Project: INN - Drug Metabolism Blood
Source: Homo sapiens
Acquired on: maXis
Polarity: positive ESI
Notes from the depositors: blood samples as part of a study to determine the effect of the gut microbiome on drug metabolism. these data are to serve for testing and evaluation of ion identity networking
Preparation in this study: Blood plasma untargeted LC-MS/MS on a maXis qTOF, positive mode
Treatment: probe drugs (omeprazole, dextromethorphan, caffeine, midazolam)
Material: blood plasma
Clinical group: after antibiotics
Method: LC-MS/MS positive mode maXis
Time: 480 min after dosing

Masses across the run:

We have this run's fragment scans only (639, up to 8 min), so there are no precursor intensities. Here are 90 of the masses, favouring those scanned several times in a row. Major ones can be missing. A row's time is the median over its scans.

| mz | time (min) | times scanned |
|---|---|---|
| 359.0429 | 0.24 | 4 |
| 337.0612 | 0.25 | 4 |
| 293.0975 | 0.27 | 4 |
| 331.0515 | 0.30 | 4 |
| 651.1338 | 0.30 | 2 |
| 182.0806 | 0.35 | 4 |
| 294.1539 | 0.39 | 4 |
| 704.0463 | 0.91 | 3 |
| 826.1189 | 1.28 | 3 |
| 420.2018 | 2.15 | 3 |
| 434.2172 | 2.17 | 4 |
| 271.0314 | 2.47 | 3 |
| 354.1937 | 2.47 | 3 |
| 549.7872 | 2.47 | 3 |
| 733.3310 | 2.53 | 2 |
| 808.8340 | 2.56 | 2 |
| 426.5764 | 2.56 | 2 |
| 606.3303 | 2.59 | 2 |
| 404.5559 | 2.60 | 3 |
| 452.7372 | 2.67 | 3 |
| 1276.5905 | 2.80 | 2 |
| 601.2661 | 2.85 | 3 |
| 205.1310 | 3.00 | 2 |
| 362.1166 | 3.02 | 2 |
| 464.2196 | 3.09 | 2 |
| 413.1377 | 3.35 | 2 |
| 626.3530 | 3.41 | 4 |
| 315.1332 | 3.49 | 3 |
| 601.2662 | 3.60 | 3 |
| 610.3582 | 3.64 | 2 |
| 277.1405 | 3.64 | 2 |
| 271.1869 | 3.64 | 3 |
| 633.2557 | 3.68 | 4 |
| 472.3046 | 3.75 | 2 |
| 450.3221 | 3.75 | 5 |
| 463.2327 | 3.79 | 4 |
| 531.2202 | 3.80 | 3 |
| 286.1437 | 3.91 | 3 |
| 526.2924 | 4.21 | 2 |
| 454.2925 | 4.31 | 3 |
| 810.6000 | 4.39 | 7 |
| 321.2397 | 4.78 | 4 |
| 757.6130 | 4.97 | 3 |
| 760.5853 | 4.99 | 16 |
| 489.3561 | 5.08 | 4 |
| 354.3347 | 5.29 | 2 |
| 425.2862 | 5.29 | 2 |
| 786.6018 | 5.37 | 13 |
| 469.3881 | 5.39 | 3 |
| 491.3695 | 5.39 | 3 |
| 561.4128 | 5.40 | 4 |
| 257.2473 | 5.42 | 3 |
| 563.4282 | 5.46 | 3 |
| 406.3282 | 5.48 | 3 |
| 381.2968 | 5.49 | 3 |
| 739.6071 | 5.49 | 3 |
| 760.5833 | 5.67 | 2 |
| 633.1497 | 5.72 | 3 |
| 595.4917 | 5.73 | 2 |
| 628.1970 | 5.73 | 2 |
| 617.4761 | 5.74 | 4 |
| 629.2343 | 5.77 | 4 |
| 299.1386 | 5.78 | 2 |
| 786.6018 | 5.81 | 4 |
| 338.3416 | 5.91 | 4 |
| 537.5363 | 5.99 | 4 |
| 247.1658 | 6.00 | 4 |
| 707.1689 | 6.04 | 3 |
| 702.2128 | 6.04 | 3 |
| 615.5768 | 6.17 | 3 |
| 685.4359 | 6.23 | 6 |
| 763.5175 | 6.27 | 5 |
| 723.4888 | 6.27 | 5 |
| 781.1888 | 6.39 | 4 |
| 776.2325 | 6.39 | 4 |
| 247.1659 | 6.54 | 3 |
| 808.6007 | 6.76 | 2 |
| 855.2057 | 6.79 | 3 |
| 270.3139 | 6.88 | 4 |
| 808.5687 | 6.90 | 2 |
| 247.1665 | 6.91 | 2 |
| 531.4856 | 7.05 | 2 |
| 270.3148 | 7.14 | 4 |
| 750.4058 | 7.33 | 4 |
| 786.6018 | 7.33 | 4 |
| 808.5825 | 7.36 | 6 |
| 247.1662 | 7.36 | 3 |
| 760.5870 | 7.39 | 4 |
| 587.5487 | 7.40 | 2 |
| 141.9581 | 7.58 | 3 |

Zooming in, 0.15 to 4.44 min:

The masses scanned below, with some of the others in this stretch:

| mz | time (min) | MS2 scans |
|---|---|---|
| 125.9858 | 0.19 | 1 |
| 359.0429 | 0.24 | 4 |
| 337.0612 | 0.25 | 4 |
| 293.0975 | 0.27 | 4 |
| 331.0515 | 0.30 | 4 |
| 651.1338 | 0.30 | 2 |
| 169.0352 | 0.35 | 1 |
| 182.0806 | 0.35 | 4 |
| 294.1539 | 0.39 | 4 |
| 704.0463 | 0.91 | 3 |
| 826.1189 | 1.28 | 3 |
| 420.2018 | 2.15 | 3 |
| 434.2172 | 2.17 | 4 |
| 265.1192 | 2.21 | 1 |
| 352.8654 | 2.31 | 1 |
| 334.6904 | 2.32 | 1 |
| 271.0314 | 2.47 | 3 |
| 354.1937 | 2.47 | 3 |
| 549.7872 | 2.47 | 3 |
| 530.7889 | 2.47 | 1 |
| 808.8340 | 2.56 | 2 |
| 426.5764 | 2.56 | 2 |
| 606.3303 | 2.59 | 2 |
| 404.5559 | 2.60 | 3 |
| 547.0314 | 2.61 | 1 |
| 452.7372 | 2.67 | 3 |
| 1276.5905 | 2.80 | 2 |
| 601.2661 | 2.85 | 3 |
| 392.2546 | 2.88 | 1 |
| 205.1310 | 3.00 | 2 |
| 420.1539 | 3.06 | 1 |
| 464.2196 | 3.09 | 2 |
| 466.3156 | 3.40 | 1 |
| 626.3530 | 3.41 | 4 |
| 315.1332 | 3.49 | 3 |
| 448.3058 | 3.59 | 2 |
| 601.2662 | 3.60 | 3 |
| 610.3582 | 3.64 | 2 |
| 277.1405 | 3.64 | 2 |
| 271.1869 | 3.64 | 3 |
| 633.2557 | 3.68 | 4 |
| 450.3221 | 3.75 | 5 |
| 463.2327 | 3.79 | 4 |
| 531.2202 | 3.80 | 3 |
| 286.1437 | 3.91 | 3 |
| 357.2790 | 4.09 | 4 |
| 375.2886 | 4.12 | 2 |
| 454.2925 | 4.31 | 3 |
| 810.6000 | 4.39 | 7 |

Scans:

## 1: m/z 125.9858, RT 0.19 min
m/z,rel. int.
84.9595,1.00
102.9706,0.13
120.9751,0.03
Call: Likely calcium adduct ion: CaC3H4NO2+. This scan alone may not settle the call. (p = 0.86)

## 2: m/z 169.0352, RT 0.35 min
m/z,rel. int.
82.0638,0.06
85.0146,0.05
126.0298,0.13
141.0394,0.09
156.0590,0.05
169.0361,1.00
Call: C5H4N4O3, seen as [M+H]+; assigned to Uric acid, O=c1[nH]c(=O)c2[nH]c(O)nc2[nH]1. (p = 0.96).
Peaks:
  169.0361 = precursor
  141.0394 = C4H5N4O2+ (CO lost)
  126.0298 = C4H4N3O2+ (HNCO lost)
Chance of each structure for C5H4N4O3 [M+H]+:
  Uric acid, O=c1[nH]c(=O)c2[nH]c(O)nc2[nH]1 0.96
  not listed 0.04

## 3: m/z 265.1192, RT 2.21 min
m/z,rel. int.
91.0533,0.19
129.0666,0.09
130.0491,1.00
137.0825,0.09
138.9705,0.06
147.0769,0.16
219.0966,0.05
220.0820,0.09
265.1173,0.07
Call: Likely Phenylacetylglutamine, NC(=O)CCC(NC(=O)Cc1ccccc1)C(=O)O (C13H16N2O4, [M+H]+). (p = 0.74).
Peaks:
  265.1173 = precursor
  147.0769 = C5H11N2O3+
  137.0825 = C5H13O4+
  130.0491 = C5H8NO3+
  129.0666 = C5H9N2O2+
  91.0533 = C7H7+ benzyl/tropylium
Chance of each structure for C13H16N2O4 [M+H]+:
  Phenylacetylglutamine, NC(=O)CCC(NC(=O)Cc1ccccc1)C(=O)O 0.74
  not listed 0.26

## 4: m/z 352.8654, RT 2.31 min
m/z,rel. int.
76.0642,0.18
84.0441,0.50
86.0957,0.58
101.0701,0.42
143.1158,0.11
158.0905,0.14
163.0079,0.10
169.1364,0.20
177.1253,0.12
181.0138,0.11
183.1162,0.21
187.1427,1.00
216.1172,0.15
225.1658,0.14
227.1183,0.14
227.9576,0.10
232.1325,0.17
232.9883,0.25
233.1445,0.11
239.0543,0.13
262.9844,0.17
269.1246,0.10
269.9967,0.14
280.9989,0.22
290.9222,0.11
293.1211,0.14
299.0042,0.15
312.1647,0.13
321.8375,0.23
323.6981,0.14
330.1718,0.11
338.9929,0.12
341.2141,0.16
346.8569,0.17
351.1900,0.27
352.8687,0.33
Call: Fragments with one fitting formula: 101.0701 C4H9N2O+, 86.0957 C5H12N+. Often a marker: 86.0957 (leucine or isoleucine immonium); isomers are possible. No confident formula. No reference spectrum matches.

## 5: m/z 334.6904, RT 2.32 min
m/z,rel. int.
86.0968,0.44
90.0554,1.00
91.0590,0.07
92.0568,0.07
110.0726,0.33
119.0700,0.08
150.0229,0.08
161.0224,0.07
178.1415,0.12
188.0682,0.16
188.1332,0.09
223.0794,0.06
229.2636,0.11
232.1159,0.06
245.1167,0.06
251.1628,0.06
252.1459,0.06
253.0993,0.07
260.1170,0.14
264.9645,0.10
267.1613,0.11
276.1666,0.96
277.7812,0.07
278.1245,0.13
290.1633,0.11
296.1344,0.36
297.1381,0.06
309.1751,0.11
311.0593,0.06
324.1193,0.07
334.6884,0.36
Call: Fragments with one fitting formula: 119.0700 C5H11O3+, 90.0554 C3H8NO2+, 86.0968 C5H12N+. Often a marker: 86.0968 (leucine or isoleucine immonium); isomers are possible. No confident formula. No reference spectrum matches.

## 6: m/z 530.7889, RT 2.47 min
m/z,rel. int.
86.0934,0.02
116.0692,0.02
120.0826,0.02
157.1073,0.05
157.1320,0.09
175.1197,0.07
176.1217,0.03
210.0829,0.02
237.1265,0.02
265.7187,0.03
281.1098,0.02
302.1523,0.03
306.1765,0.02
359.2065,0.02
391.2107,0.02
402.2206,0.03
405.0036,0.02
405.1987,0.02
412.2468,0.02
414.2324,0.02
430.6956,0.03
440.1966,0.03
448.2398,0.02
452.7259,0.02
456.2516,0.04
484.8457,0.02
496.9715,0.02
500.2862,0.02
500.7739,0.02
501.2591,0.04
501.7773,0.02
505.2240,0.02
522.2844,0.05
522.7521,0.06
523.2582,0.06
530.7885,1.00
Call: Losses from the precursor: CH2O to 500.7739. Fragments with one fitting formula: 116.0692 C5H10NO2+. No confident formula. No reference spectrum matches.

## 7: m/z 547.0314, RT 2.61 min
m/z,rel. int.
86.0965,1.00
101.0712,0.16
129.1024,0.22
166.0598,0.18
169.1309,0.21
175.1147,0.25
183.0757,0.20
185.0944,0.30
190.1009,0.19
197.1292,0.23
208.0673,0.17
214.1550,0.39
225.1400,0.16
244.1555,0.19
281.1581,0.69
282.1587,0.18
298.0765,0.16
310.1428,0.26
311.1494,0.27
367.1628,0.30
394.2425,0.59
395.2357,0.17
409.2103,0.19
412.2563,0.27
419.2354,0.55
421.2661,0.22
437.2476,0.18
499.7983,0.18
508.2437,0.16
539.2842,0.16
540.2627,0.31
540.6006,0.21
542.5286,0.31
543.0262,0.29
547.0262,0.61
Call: Fragments with one fitting formula: 101.0712 C4H9N2O+, 86.0965 C5H12N+. Often a marker: 86.0965 (leucine or isoleucine immonium); isomers are possible. No confident formula. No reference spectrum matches.

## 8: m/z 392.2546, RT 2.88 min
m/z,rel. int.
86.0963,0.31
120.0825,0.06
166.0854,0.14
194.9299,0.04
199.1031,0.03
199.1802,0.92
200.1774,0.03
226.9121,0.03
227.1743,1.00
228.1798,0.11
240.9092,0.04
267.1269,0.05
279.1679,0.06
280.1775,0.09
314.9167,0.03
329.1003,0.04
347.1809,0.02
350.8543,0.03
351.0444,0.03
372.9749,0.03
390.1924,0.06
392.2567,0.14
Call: [M+H]+ of C21H33N3O4; a weak lead is Leu-Leu-Phe, CC(C)CC(N)C(=O)NC(CC(C)C)C(=O)NC(Cc1ccccc1)C(=O)O or something close to it. (p = 0.52).
Peaks:
  392.2567 = precursor
  279.1679 = C15H23N2O3+
  227.1743 = C12H23N2O2+
  199.1802 = C11H23N2O+
  166.0854 = C9H12NO2+
  120.0825 = C8H10N+
  86.0963 = C5H12N+
Chance of each structure for C21H33N3O4 [M+H]+:
  Leu-Leu-Phe, CC(C)CC(N)C(=O)NC(CC(C)C)C(=O)NC(Cc1ccccc1)C(=O)O 0.06
  Ile-Leu-Phe, CCC(C)C(N)C(=O)NC(CC(C)C)C(=O)NC(Cc1ccccc1)C(=O)O 0.06
  Ile-Ile-Phe, CCC(C)C(N)C(=O)NC(C(=O)NC(Cc1ccccc1)C(=O)O)C(C)CC 0.04
  Leu-Ile-Phe, CCC(C)C(NC(=O)C(N)CC(C)C)C(=O)NC(Cc1ccccc1)C(=O)O 0.04
  not listed 0.80

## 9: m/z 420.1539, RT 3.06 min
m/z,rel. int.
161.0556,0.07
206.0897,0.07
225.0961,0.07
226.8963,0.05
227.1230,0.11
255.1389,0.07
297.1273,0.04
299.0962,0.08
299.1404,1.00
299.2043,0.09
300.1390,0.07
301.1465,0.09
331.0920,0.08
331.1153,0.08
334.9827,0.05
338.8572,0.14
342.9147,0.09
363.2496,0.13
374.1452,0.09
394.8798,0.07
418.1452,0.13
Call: Best ion formula, uncertain: C20H26N3O5S+. This scan alone may not settle the call. (p = 0.72).
Peaks:
  331.0920 = C20H15N2OS+
  299.0962 = C14H19O5S+
  227.1230 = C11H19N2OS+
  225.0961 = C12H17O2S+
  161.0556 = C5H9N2O4+

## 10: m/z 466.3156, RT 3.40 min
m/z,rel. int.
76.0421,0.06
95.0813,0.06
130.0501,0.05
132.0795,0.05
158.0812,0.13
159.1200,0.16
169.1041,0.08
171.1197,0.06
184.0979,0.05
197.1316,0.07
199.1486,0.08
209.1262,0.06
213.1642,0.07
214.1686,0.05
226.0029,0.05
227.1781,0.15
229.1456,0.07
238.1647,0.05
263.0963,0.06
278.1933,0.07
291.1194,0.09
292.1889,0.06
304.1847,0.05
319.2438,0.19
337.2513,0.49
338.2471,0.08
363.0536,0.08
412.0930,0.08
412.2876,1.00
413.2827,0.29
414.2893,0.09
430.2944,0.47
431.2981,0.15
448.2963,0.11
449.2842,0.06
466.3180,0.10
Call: C26H43NO6, [M+H]+: glycocholic acid or an isomer (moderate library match). CC(CCC(=O)NCC(=O)O)C1CCC2C3C(O)CC4CC(O)CCC4(C)C3CC(O)C12C.
Peaks:
  466.3180 = precursor
  430.2944 = C26H40NO4+ (2 H2O lost)
  412.2876 = C26H38NO3+ (3 H2O lost)
  337.2513 = C24H33O+
  319.2438 = C24H31+
  227.1781 = C17H23+
  213.1642 = C16H21+
  199.1486 = C15H19+
  158.0812 = C7H12NO3+

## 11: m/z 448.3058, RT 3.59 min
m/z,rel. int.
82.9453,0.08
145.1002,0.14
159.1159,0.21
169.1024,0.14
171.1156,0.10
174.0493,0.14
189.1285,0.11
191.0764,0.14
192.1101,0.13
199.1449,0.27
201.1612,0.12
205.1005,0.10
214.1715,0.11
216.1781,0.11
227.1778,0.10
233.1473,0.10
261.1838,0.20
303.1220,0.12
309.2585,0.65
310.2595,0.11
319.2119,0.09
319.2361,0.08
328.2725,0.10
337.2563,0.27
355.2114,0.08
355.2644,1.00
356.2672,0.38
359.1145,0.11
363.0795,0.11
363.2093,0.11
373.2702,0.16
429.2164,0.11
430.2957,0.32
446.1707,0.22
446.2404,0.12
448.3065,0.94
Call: The ion is C26H42NO5+. (p = 0.97).
Peaks:
  448.3065 = precursor
  430.2957 = C26H40NO4+ (H2O lost)
  373.2702 = C24H37O3+ (C2H5NO2 lost)
  355.2644 = C24H35O2+ (C2H7NO3 lost)
  337.2563 = C24H33O+
  309.2585 = C23H33+
  261.1838 = C17H25O2+
  227.1778 = C17H23+
  205.1005 = C16H13+
  189.1285 = C13H17O+
  171.1156 = C13H15+
  169.1024 = C13H13+
  159.1159 = C12H15+
  145.1002 = C11H13+

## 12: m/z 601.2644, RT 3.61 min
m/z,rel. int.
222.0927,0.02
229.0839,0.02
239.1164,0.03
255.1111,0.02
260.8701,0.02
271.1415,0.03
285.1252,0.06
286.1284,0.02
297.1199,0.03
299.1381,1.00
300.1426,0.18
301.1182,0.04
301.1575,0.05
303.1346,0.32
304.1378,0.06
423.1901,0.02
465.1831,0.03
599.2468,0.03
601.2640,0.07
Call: Ion C33H37N4O7+, likely [M+H]+ of C33H36N4O7; structure open. (p = 0.92).
Peaks:
  601.2640 = precursor
  301.1182 = C16H17N2O4+

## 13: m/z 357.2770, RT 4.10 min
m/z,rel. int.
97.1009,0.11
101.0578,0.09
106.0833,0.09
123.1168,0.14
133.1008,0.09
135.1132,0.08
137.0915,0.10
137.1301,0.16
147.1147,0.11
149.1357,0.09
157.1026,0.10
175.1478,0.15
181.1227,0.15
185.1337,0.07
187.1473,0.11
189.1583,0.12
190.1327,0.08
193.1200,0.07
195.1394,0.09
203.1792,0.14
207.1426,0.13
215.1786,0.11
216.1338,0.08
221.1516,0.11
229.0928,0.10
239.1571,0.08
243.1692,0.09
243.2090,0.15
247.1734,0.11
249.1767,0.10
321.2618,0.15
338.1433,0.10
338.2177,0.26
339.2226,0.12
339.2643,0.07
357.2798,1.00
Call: Best ion formula, uncertain: C24H37O2+.

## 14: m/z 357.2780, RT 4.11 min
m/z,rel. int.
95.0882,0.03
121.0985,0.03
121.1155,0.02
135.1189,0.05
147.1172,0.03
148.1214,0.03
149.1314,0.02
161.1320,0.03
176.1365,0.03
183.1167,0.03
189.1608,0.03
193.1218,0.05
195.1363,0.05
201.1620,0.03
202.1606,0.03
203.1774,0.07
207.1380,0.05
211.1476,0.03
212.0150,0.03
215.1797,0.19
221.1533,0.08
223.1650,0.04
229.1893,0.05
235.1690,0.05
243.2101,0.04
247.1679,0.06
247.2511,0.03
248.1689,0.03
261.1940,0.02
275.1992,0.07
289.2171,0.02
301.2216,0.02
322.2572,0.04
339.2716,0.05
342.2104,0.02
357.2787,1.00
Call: The ion is C24H37O2+. (p = 0.91).
Peaks:
  357.2787 = precursor
  339.2716 = C24H35O+ (H2O lost)
  289.2171 = C19H29O2+ (C5H8 lost)
  275.1992 = C18H27O2+ (C6H10 lost)
  247.1679 = C16H23O2+
  243.2101 = C18H27+
  235.1690 = C15H23O2+
  221.1533 = C14H21O2+
  215.1797 = C16H23+
  211.1476 = C16H19+
  207.1380 = C13H19O2+
  203.1774 = C15H23+
  201.1620 = C15H21+
  195.1363 = C12H19O2+
  193.1218 = C12H17O2+
  183.1167 = C14H15+
  161.1320 = C12H17+
  149.1314 = C11H17+
  147.1172 = C11H15+

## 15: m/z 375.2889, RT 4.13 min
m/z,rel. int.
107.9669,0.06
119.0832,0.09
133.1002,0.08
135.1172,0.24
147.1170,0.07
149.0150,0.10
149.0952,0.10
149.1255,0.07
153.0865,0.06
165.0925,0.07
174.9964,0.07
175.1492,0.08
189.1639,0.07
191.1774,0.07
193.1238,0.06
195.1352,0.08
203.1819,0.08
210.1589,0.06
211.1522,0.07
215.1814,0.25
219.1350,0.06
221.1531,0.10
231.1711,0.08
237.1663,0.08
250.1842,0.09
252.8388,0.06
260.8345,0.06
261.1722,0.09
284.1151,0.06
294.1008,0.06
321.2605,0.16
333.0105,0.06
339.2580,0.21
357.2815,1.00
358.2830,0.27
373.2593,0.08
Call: The ion is C24H39O3+. (p = 0.99).
Peaks:
  357.2815 = C24H37O2+ (H2O lost)
  321.2605 = C24H33+ (3 H2O lost)
  221.1531 = C14H21O2+
  215.1814 = C16H23+
  203.1819 = C15H23+
  193.1238 = C12H17O2+
  191.1774 = C14H23+
  189.1639 = C14H21+
  175.1492 = C13H19+
  165.0925 = C10H13O2+
  149.0952 = C10H13O+
  147.1170 = C11H15+
  135.1172 = C10H15+
  133.1002 = C10H13+

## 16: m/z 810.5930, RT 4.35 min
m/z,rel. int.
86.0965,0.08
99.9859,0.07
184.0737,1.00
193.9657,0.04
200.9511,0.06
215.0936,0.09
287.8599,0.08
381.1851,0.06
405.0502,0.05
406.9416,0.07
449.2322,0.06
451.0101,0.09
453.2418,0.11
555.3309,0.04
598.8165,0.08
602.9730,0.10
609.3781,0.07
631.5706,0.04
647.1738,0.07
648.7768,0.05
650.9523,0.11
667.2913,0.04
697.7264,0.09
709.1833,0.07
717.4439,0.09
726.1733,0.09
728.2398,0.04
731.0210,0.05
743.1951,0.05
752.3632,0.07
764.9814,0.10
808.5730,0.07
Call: Tentatively the lipid PC 38:4 (C46H84NO8P, [M+H]+). (p = 0.58).
Peaks:
  453.2418 = C24H38O6P+
  449.2322 = C21H38O8P+
  86.0965 = C5H12N+

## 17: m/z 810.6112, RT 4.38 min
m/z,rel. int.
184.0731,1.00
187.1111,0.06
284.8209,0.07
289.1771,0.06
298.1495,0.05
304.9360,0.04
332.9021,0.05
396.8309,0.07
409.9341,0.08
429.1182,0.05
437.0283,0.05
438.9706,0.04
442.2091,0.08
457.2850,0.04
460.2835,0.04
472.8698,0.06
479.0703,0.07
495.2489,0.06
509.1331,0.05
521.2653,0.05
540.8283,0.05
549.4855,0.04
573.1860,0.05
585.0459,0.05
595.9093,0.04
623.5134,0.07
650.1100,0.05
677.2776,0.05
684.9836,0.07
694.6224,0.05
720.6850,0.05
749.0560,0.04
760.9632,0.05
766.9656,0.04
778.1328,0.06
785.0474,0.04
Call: Tentatively the lipid PC 38:4 (C46H84NO8P, [M+H]+). This scan alone may not settle the call. (p = 0.62).
Peaks:
  694.6224 = C43H85NO3P+
  623.5134 = C38H72O4P+
  289.1771 = C18H25O3+
  187.1111 = C13H15O+
  184.0731 = C5H15NO4P+

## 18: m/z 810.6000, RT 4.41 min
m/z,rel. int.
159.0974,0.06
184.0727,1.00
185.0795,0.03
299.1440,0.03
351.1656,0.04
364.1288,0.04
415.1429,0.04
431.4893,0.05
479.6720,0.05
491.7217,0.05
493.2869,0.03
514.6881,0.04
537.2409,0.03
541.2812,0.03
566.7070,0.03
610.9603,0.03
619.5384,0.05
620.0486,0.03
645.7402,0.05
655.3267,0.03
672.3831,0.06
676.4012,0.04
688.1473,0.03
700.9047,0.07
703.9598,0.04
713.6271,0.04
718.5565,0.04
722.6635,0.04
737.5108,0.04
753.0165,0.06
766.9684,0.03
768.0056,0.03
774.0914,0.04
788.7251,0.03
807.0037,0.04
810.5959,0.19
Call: phosphatidylcholine; PC 38:4; C46H84NO8P; [M+H]+.
Peaks:
  810.5959 = precursor
  184.0727 = C5H15NO4P+

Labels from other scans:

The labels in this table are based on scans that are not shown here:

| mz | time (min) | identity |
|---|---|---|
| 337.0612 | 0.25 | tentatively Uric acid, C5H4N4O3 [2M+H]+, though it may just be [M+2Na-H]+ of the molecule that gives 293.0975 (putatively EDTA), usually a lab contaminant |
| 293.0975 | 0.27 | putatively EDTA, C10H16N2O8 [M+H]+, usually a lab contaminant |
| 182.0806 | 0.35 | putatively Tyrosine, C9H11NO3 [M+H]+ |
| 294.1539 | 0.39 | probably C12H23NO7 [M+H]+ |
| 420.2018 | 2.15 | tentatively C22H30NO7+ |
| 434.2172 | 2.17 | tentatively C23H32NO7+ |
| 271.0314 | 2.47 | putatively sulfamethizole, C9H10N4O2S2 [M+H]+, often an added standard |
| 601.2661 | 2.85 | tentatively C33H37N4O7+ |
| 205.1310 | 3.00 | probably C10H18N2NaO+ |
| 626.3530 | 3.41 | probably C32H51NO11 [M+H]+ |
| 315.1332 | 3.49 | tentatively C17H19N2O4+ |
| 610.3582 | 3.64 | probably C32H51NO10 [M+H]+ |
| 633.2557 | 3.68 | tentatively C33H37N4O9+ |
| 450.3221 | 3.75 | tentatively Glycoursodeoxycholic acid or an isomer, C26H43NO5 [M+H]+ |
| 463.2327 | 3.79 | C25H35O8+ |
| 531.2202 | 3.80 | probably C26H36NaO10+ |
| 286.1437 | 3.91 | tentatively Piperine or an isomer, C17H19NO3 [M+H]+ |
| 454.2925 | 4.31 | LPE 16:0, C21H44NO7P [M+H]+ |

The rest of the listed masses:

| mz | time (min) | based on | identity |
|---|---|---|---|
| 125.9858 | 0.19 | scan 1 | probably a calcium adduct ion |
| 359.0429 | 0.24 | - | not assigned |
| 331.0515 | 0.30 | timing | probably [M+K]+ of the molecule that gives 293.0975 (putatively EDTA), usually a lab contaminant |
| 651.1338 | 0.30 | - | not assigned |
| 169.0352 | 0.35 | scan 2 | Uric acid, C5H4N4O3 [M+H]+ |
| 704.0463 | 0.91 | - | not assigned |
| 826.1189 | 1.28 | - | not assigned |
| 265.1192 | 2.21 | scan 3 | likely Phenylacetylglutamine, C13H16N2O4 [M+H]+ |
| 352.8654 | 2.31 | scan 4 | not assigned |
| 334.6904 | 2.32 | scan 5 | not assigned |
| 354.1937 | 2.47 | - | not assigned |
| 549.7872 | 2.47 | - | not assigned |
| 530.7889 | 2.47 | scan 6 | not assigned |
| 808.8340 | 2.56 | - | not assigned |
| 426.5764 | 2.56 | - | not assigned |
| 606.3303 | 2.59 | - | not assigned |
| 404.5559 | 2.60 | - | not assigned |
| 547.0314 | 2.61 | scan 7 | not assigned |
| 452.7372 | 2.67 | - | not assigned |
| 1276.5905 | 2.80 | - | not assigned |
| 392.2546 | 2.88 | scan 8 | tentatively Leu-Leu-Phe or an isomer, C21H33N3O4 [M+H]+ |
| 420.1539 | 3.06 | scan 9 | tentatively C20H26N3O5S+ |
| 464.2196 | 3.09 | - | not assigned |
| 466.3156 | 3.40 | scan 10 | tentatively glycocholic acid or an isomer, C26H43NO6 [M+H]+ |
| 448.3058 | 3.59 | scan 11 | C26H42NO5+ |
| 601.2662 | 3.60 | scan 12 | probably C33H36N4O7 [M+H]+ |
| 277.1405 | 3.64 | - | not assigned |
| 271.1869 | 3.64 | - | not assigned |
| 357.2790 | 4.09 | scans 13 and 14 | tentatively C24H37O2+ |
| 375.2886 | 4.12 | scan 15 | C24H39O3+ |
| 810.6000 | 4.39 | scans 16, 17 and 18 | PC 38:4, C46H84NO8P [M+H]+ |

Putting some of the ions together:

- At 0.27 min, 2 masses probably come from one molecule, putatively EDTA (C10H16N2O8), usually a lab contaminant: 293.0975 [M+H]+ and 331.0515 [M+K]+.